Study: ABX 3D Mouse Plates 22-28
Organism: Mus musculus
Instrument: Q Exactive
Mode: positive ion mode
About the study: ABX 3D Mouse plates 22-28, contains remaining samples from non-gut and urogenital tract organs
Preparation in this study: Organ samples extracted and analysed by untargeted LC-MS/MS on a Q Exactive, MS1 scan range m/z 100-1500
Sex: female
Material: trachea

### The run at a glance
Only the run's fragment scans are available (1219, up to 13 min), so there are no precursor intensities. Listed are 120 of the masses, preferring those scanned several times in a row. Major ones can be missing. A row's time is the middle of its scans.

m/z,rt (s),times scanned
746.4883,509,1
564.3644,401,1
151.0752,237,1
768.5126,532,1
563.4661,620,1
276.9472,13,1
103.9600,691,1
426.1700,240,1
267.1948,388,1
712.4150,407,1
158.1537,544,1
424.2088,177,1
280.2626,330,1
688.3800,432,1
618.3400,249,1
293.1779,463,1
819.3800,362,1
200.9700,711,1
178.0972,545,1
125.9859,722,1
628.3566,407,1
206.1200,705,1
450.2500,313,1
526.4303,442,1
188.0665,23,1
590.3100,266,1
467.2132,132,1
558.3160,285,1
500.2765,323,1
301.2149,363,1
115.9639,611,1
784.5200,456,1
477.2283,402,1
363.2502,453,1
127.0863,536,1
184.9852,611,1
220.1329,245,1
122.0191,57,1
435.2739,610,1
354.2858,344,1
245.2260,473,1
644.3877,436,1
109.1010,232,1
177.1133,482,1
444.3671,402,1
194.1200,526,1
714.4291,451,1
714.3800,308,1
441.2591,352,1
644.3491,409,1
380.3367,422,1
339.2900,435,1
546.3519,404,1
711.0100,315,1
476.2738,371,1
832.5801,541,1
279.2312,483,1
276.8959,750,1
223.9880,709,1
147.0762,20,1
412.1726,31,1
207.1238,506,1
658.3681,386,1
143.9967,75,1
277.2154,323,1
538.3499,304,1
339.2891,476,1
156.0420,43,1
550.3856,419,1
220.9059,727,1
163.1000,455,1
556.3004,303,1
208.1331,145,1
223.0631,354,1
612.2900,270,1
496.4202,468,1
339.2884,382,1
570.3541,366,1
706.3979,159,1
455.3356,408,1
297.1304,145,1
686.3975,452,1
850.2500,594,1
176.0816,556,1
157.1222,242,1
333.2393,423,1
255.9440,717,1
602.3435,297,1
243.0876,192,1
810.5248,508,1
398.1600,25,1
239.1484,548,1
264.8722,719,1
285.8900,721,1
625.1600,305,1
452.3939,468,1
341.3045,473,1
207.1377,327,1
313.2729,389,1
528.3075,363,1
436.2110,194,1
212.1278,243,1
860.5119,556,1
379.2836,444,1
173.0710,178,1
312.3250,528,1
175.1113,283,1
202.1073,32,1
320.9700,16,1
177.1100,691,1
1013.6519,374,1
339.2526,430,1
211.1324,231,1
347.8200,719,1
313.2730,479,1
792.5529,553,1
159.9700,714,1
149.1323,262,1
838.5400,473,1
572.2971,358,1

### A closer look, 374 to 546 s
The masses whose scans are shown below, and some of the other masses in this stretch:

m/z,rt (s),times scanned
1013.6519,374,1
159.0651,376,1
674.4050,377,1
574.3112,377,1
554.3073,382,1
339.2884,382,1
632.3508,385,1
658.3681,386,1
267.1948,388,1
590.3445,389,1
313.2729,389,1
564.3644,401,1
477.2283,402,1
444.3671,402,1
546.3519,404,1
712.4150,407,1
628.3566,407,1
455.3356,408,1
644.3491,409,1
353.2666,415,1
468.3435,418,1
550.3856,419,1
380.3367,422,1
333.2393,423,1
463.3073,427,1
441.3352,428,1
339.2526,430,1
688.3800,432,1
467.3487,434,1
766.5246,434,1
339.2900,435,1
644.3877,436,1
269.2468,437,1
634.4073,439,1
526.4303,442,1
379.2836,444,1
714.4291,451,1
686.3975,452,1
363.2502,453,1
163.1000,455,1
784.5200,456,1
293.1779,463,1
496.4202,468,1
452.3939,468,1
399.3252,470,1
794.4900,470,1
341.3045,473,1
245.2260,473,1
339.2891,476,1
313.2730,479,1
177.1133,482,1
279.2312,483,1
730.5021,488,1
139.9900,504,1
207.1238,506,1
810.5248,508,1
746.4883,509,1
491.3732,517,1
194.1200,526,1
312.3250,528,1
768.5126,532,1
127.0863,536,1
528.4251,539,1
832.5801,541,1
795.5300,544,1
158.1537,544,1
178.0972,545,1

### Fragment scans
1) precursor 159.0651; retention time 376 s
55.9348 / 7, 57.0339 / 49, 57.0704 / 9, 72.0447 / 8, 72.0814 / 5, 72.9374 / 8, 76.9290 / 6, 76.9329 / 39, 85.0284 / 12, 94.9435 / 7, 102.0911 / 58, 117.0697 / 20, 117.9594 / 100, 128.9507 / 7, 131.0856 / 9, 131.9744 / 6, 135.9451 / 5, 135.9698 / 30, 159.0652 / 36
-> Best ion formula, uncertain: C7H11O4+. This scan alone may not settle the call.

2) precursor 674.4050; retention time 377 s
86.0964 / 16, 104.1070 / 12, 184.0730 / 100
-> C34H61NO10P+; most likely C34H60NO10P as [M+H]+. No structure assigned. Confidence 0.72. Class: Glycerophospholipids.
Annotated peaks: 184.0730 = C5H15NO4P+ | 104.1070 = C5H14NO+ | 86.0964 = C5H12N+

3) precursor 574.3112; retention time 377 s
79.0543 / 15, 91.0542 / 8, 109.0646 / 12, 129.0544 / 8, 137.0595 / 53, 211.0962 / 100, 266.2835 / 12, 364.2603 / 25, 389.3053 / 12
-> Tentatively the lipid LPS 22:4 (C28H48NO9P, [M+H]+). This scan alone may not settle the call. Confidence 0.53.
Annotated peaks: 389.3053 = C25H41O3+ | 364.2603 = C18H39NO4P+ | 266.2835 = C18H36N+ | 211.0962 = C11H15O4+ | 137.0595 = C8H9O2+ | 129.0544 = C6H9O3+ | 109.0646 = C7H9O+ | 91.0542 = C7H7+ | 79.0543 = C6H7+

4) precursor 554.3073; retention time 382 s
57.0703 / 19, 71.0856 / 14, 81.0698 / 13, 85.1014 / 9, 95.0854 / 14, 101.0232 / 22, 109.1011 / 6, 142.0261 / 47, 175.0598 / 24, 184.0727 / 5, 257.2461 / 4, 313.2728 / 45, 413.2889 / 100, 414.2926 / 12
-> Ion formula C25H49NO10P+; adduct and structure open. Confidence 1.00. Class: Glycerophospholipids.
Annotated peaks: 413.2889 = C23H41O6+ | 313.2728 = C19H37O3+ | 184.0727 = C5H15NO4P+ | 175.0598 = C7H11O5+ | 142.0261 = C2H9NO4P+ | 109.1011 = C8H13+ | 101.0232 = C4H5O3+ | 95.0854 = C7H11+ | 85.1014 = C6H13+ | 81.0698 = C6H9+ | 71.0856 = C5H11+ | 57.0703 = C4H9+

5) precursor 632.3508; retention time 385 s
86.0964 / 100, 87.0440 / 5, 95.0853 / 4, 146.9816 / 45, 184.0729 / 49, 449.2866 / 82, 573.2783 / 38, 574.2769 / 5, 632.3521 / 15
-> C29H56NO10P, [M+Na]+: PC 21:1;O2 or an isomer (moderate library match). Sum composition; the individual chains are not resolved. Class: phosphatidylcholine.
Annotated peaks: 632.3521 = C29H56NNaO10P+ precursor | 574.2769 = C25H46NNaO10P+ | 573.2783 = C26H47NaO10P+ | 449.2866 = C24H42NaO6+ | 146.9816 = C2H5NaO4P+ | 95.0853 = C7H11+ | 87.0440 = C4H7O2+ | 86.0964 = C5H12N+

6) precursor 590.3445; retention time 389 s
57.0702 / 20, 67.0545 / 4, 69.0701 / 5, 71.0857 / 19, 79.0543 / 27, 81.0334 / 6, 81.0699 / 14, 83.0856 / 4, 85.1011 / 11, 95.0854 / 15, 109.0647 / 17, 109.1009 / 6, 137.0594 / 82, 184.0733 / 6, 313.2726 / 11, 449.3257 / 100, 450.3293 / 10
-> Ion formula C29H53NO9P+; adduct and structure open. Confidence 0.98. Class: Glycerophospholipids.
Annotated peaks: 449.3257 = C27H45O5+ | 313.2726 = C19H37O3+ | 184.0733 = C5H15NO4P+ | 137.0594 = C8H9O2+ | 109.1009 = C8H13+ | 109.0647 = C7H9O+ | 95.0854 = C7H11+ | 85.1011 = C6H13+ | 83.0856 = C6H11+ | 81.0699 = C6H9+ | 81.0334 = C5H5O+ | 79.0543 = C6H7+ | 71.0857 = C5H11+ | 69.0701 = C5H9+ | 67.0545 = C5H7+ | 57.0702 = C4H9+

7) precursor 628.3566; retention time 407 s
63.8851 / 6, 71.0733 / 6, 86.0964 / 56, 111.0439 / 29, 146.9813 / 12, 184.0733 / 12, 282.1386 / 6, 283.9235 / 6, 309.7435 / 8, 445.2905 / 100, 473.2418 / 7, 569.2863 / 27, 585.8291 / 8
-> Likely the lipid PC 22:2;O (C30H56NO9P, [M+Na]+). Confidence 0.90.
Annotated peaks: 569.2863 = C27H47NaO9P+ | 146.9813 = C2H5NaO4P+ | 111.0439 = C6H7O2+ | 86.0964 = C5H12N+

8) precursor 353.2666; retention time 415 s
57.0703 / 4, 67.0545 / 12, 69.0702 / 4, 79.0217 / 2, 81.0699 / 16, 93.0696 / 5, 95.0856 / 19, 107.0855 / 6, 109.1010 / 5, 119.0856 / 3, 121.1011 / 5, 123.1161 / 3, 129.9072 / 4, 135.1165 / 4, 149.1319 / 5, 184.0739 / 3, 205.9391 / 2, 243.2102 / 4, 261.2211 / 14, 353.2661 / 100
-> Level 3: C21H36O4 | [M+H]+ | MG 18:3 or isomer. (monoacylglycerol).
Annotated peaks: 353.2661 = C21H37O4+ precursor | 261.2211 = C18H29O+ | 243.2102 = C18H27+ | 149.1319 = C11H17+ | 135.1165 = C10H15+ | 123.1161 = C9H15+ | 121.1011 = C9H13+ | 119.0856 = C9H11+ | 109.1010 = C8H13+ | 107.0855 = C8H11+ | 95.0856 = C7H11+ | 93.0696 = C7H9+ | 81.0699 = C6H9+ | 69.0702 = C5H9+ | 67.0545 = C5H7+ | 57.0703 = C4H9+

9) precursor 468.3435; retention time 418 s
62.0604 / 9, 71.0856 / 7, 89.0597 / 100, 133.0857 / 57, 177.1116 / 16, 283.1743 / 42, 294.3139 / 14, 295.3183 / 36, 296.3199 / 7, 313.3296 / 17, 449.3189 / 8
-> Ion formula C23H51NO6P+; adduct and structure open. Confidence 1.00. Class: Glycerophospholipids.
Annotated peaks: 71.0856 = C5H11+ | 62.0604 = C2H8NO+

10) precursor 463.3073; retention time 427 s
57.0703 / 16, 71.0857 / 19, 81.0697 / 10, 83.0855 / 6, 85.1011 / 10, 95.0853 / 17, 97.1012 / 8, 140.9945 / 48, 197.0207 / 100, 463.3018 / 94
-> Fragments with one fitting formula: 97.1012 C7H13+, 95.0853 C7H11+, 85.1011 C6H13+, 83.0855 C6H11+, 81.0697 C6H9+, 71.0857 C5H11+, 57.0703 C4H9+. No confident formula. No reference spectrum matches.

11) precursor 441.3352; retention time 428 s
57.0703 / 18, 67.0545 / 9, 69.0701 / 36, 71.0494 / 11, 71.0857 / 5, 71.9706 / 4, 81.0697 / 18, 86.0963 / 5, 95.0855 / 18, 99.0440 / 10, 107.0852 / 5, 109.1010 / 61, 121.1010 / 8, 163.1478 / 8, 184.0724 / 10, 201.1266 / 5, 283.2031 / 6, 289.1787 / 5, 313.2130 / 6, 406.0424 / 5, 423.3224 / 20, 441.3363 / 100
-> Ion formula C29H45O3+; adduct and structure open. Confidence 0.91. Class: Prenol lipids.
Annotated peaks: 441.3363 = C29H45O3+ precursor | 289.1787 = C18H25O3+ | 201.1266 = C14H17O+ | 163.1478 = C12H19+ | 121.1010 = C9H13+ | 109.1010 = C8H13+ | 107.0852 = C8H11+ | 99.0440 = C5H7O2+ | 95.0855 = C7H11+ | 81.0697 = C6H9+ | 71.0857 = C5H11+ | 71.0494 = C4H7O+ | 69.0701 = C5H9+ | 67.0545 = C5H7+ | 57.0703 = C4H9+
Possible structures for C29H44O3 [M+H]+ (probability): Vatiquinone, CC(C)=CCCC(C)=CCCC(C)=CCCC(C)(O)CCC1=C(C)C(=O)C(C)=C(C)C1=O, p=0.33 | CC(C)=CCCC(C)C1CCC2(C)C3CCC4C(=O)COC(=O)CCC45CC35CCC12C, p=0.03 | something else, p=0.64

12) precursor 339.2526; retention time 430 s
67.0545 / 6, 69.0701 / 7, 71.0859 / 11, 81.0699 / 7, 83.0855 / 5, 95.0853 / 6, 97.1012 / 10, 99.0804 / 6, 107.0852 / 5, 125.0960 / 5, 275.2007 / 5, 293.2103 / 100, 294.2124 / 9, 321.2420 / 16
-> Ion formula C20H35O4+; adduct and structure open. Confidence 1.00. Class: Fatty Acyls.
Annotated peaks: 321.2420 = C20H33O3+ | 293.2103 = C18H29O3+ | 275.2007 = C18H27O2+ | 125.0960 = C8H13O+ | 107.0852 = C8H11+ | 99.0804 = C6H11O+ | 97.1012 = C7H13+ | 95.0853 = C7H11+ | 83.0855 = C6H11+ | 81.0699 = C6H9+ | 71.0859 = C5H11+ | 69.0701 = C5H9+ | 67.0545 = C5H7+

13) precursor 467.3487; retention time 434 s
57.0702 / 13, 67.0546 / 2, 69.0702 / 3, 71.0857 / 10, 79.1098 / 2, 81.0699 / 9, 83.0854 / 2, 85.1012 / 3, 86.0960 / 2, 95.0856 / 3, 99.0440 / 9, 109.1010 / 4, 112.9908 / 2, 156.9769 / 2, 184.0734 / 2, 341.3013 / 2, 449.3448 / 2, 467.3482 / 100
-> Fragments with one fitting formula: 109.1010 C8H13+, 99.0440 C5H7O2+, 95.0856 C7H11+, 86.0960 C5H12N+, 85.1012 C6H13+, 83.0854 C6H11+, 81.0699 C6H9+, 71.0857 C5H11+, 69.0702 C5H9+, 67.0546 C5H7+, 57.0702 C4H9+. Tentative formulas, best first: C26H47N2O5+, score 0.13. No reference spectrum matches.

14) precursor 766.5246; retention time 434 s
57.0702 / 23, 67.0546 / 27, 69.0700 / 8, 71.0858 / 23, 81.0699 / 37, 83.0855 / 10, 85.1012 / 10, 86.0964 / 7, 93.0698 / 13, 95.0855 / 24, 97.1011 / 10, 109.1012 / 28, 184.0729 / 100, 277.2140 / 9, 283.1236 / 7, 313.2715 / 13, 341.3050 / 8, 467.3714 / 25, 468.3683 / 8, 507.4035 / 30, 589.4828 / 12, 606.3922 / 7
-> Fragments with one fitting formula: 109.1012 C8H13+, 97.1011 C7H13+, 95.0855 C7H11+, 93.0698 C7H9+, 86.0964 C5H12N+, 85.1012 C6H13+, 83.0855 C6H11+, 81.0699 C6H9+, 71.0858 C5H11+, 69.0700 C5H9+, 67.0546 C5H7+, 57.0702 C4H9+. No confident formula. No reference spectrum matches.

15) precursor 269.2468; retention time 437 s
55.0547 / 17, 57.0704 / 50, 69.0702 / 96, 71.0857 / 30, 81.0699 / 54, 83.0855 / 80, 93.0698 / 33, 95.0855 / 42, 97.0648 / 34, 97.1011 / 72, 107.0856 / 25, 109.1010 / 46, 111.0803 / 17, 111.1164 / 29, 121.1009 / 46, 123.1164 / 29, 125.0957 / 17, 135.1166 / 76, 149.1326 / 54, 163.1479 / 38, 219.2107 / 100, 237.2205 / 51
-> Ion formula C17H33O2+; adduct and structure open. Confidence 1.00. Class: Fatty Acyls.
Annotated peaks: 237.2205 = C16H29O+ | 219.2107 = C16H27+ | 135.1166 = C10H15+ | 125.0957 = C8H13O+ | 123.1164 = C9H15+ | 121.1009 = C9H13+ | 111.1164 = C8H15+ | 111.0803 = C7H11O+ | 109.1010 = C8H13+ | 107.0856 = C8H11+ | 97.1011 = C7H13+ | 97.0648 = C6H9O+ | 95.0855 = C7H11+ | 93.0698 = C7H9+ | 83.0855 = C6H11+ | 81.0699 = C6H9+ | 71.0857 = C5H11+ | 69.0702 = C5H9+ | 57.0704 = C4H9+ | 55.0547 = C4H7+
Possible structures for C17H34O3 [M+H-H2O]+ (probability): methyl 7-hydroxyhexadecanoate, CCCCCCCCCC(O)CCCCCC(=O)OC, p=0.07 | methyl 10-hydroxyhexadecanoate, CCCCCCC(O)CCCCCCCCC(=O)OC, p=0.07 | methyl 8-hydroxyhexadecanoate, CCCCCCCCC(O)CCCCCCC(=O)OC, p=0.06 | methyl 6-hydroxyhexadecanoate, CCCCCCCCCCC(O)CCCCC(=O)OC, p=0.05 | methyl 9-hydroxyhexadecanoate, CCCCCCCC(O)CCCCCCCC(=O)OC, p=0.03 | something else, p=0.72

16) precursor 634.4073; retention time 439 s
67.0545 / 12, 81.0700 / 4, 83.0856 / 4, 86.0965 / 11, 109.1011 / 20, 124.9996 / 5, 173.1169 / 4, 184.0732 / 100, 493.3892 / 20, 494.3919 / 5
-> Ion formula C32H61NO9P+; adduct and structure open. Confidence 0.96. Class: Glycerophospholipids.
Annotated peaks: 493.3892 = C30H53O5+ | 184.0732 = C5H15NO4P+ | 173.1169 = C9H17O3+ | 124.9996 = C2H6O4P+ | 109.1011 = C8H13+ | 86.0965 = C5H12N+ | 83.0856 = C6H11+ | 81.0700 = C6H9+ | 67.0545 = C5H7+

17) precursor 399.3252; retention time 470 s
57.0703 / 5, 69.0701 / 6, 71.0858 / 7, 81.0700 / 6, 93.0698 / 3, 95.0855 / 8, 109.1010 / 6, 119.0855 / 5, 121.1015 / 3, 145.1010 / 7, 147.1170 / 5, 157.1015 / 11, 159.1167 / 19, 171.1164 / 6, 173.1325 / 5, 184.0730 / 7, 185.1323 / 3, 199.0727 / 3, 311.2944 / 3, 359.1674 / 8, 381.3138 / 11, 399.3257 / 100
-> The ion is best explained as C27H43O2+.
Annotated peaks: 399.3257 = C27H43O2+ precursor | 381.3138 = C27H41O+ | 311.2944 = C20H39O2+ | 185.1323 = C14H17+ | 173.1325 = C13H17+ | 171.1164 = C13H15+ | 159.1167 = C12H15+ | 157.1015 = C12H13+ | 147.1170 = C11H15+ | 145.1010 = C11H13+ | 121.1015 = C9H13+ | 119.0855 = C9H11+ | 109.1010 = C8H13+ | 95.0855 = C7H11+ | 93.0698 = C7H9+ | 81.0700 = C6H9+ | 71.0858 = C5H11+ | 69.0701 = C5H9+ | 57.0703 = C4H9+

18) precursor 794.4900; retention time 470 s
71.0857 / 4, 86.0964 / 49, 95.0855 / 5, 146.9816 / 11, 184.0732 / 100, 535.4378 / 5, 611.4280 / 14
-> Fragments with one fitting formula: 95.0855 C7H11+, 86.0964 C5H12N+. No confident formula. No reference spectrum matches.

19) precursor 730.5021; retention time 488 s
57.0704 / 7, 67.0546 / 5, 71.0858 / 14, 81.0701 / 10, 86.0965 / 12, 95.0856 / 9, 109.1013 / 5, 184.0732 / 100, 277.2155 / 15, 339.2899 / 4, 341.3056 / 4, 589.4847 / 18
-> Losses from the precursor: C2H8NO4P to 589.4847. Fragments with one fitting formula: 95.0856 C7H11+, 86.0965 C5H12N+, 81.0701 C6H9+, 71.0858 C5H11+, 57.0704 C4H9+. Tentative formulas, best first: C39H73NO9P+, score 0.45; C46H68NO6+, score 0.29. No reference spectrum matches.

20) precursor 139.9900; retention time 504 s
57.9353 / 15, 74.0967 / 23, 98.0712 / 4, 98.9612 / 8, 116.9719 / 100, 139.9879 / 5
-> Likely inorganic or metal-containing ion. Confidence 0.80.

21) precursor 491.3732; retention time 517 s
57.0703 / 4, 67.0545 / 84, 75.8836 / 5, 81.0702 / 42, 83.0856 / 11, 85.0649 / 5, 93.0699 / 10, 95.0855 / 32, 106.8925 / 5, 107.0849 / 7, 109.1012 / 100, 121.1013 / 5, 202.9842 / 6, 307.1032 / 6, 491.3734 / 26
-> Ion formula C30H51O5+; adduct and structure open. Confidence 0.98.
Annotated peaks: 491.3734 = C30H51O5+ precursor | 121.1013 = C9H13+ | 109.1012 = C8H13+ | 107.0849 = C8H11+ | 95.0855 = C7H11+ | 93.0699 = C7H9+ | 85.0649 = C5H9O+ | 83.0856 = C6H11+ | 81.0702 = C6H9+ | 67.0545 = C5H7+ | 57.0703 = C4H9+

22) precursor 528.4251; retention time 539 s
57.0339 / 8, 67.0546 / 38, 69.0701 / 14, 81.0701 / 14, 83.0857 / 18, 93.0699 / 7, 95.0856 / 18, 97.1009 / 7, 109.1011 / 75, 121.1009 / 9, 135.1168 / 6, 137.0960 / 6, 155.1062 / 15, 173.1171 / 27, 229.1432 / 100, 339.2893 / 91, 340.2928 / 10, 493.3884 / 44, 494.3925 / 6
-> C30H58NO6+; most likely C30H54O6 as [M+NH4]+. No structure assigned. Confidence 0.98. Class: Glycerolipids.
Annotated peaks: 493.3884 = C30H53O5+ | 339.2893 = C21H39O3+ | 229.1432 = C12H21O4+ | 173.1171 = C9H17O3+ | 155.1062 = C9H15O2+ | 137.0960 = C9H13O+ | 135.1168 = C10H15+ | 121.1009 = C9H13+ | 109.1011 = C8H13+ | 97.1009 = C7H13+ | 95.0856 = C7H11+ | 93.0699 = C7H9+ | 83.0857 = C6H11+ | 81.0701 = C6H9+ | 69.0701 = C5H9+ | 67.0546 = C5H7+ | 57.0339 = C3H5O+

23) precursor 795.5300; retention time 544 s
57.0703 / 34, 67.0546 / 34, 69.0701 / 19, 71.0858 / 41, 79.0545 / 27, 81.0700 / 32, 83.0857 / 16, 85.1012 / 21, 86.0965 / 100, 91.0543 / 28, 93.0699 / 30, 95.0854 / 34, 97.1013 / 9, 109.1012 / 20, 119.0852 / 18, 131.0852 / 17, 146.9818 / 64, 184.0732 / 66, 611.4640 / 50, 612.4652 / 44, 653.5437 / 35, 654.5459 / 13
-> Fragments with one fitting formula: 131.0852 C10H11+, 119.0852 C9H11+, 109.1012 C8H13+, 97.1013 C7H13+, 95.0854 C7H11+, 93.0699 C7H9+, 91.0543 C7H7+, 86.0965 C5H12N+, 85.1012 C6H13+, 83.0857 C6H11+, 81.0700 C6H9+, 79.0545 C6H7+, 71.0858 C5H11+, 69.0701 C5H9+, 67.0546 C5H7+, 57.0703 C4H9+. Possible markers: 91.0543 (benzyl or tropylium). No confident formula. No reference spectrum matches.

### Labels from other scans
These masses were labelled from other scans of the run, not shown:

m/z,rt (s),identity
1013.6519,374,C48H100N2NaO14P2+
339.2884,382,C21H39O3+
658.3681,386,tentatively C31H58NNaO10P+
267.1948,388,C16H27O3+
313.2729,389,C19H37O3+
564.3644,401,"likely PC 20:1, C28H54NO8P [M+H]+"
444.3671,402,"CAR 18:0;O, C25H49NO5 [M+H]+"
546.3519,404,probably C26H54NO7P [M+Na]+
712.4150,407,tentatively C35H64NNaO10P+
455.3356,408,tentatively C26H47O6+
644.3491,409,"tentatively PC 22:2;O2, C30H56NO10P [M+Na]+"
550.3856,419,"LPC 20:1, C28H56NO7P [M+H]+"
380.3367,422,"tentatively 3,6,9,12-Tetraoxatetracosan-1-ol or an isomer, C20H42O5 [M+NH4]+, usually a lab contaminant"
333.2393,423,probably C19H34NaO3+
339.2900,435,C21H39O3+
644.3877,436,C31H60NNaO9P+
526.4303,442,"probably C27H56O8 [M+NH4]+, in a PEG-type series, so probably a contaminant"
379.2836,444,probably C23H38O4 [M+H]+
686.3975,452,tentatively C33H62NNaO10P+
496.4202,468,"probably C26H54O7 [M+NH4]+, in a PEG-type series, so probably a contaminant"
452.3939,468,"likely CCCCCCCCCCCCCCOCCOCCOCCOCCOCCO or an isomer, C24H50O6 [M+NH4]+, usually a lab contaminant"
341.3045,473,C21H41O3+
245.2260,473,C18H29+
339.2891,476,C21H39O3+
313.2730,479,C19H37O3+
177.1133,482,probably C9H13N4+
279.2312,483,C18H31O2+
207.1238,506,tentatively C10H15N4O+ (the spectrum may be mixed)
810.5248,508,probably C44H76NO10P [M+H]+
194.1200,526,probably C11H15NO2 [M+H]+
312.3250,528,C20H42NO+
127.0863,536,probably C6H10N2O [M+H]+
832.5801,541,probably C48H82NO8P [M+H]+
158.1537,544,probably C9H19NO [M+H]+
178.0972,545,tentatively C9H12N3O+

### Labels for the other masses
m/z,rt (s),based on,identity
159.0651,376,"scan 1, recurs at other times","tentatively C7H11O4+ (perhaps background, or a peak's tail)"
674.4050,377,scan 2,probably C34H60NO10P [M+H]+
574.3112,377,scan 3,"tentatively LPS 22:4, C28H48NO9P [M+H]+"
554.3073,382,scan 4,C25H49NO10P+
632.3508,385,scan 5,"tentatively PC 21:1;O2 or an isomer, C29H56NO10P [M+Na]+"
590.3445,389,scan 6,C29H53NO9P+
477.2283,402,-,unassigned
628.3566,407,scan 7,"likely PC 22:2;O, C30H56NO9P [M+Na]+"
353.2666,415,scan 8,"tentatively MG 18:3 or an isomer, C21H36O4 [M+H]+"
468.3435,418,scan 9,C23H51NO6P+
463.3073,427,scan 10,unassigned
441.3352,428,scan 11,C29H45O3+
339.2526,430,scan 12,C20H35O4+
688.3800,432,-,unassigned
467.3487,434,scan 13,unassigned
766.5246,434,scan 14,unassigned
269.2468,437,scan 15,C17H33O2+
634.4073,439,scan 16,C32H61NO9P+
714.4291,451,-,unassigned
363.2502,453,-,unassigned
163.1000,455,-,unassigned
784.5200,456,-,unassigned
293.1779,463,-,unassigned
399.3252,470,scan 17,C27H43O2+
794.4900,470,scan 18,unassigned
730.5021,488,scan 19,unassigned
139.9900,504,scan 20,probably an inorganic or metal-containing ion
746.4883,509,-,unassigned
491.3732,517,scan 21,C30H51O5+
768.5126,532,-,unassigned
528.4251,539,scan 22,probably C30H54O6 [M+NH4]+
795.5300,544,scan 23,unassigned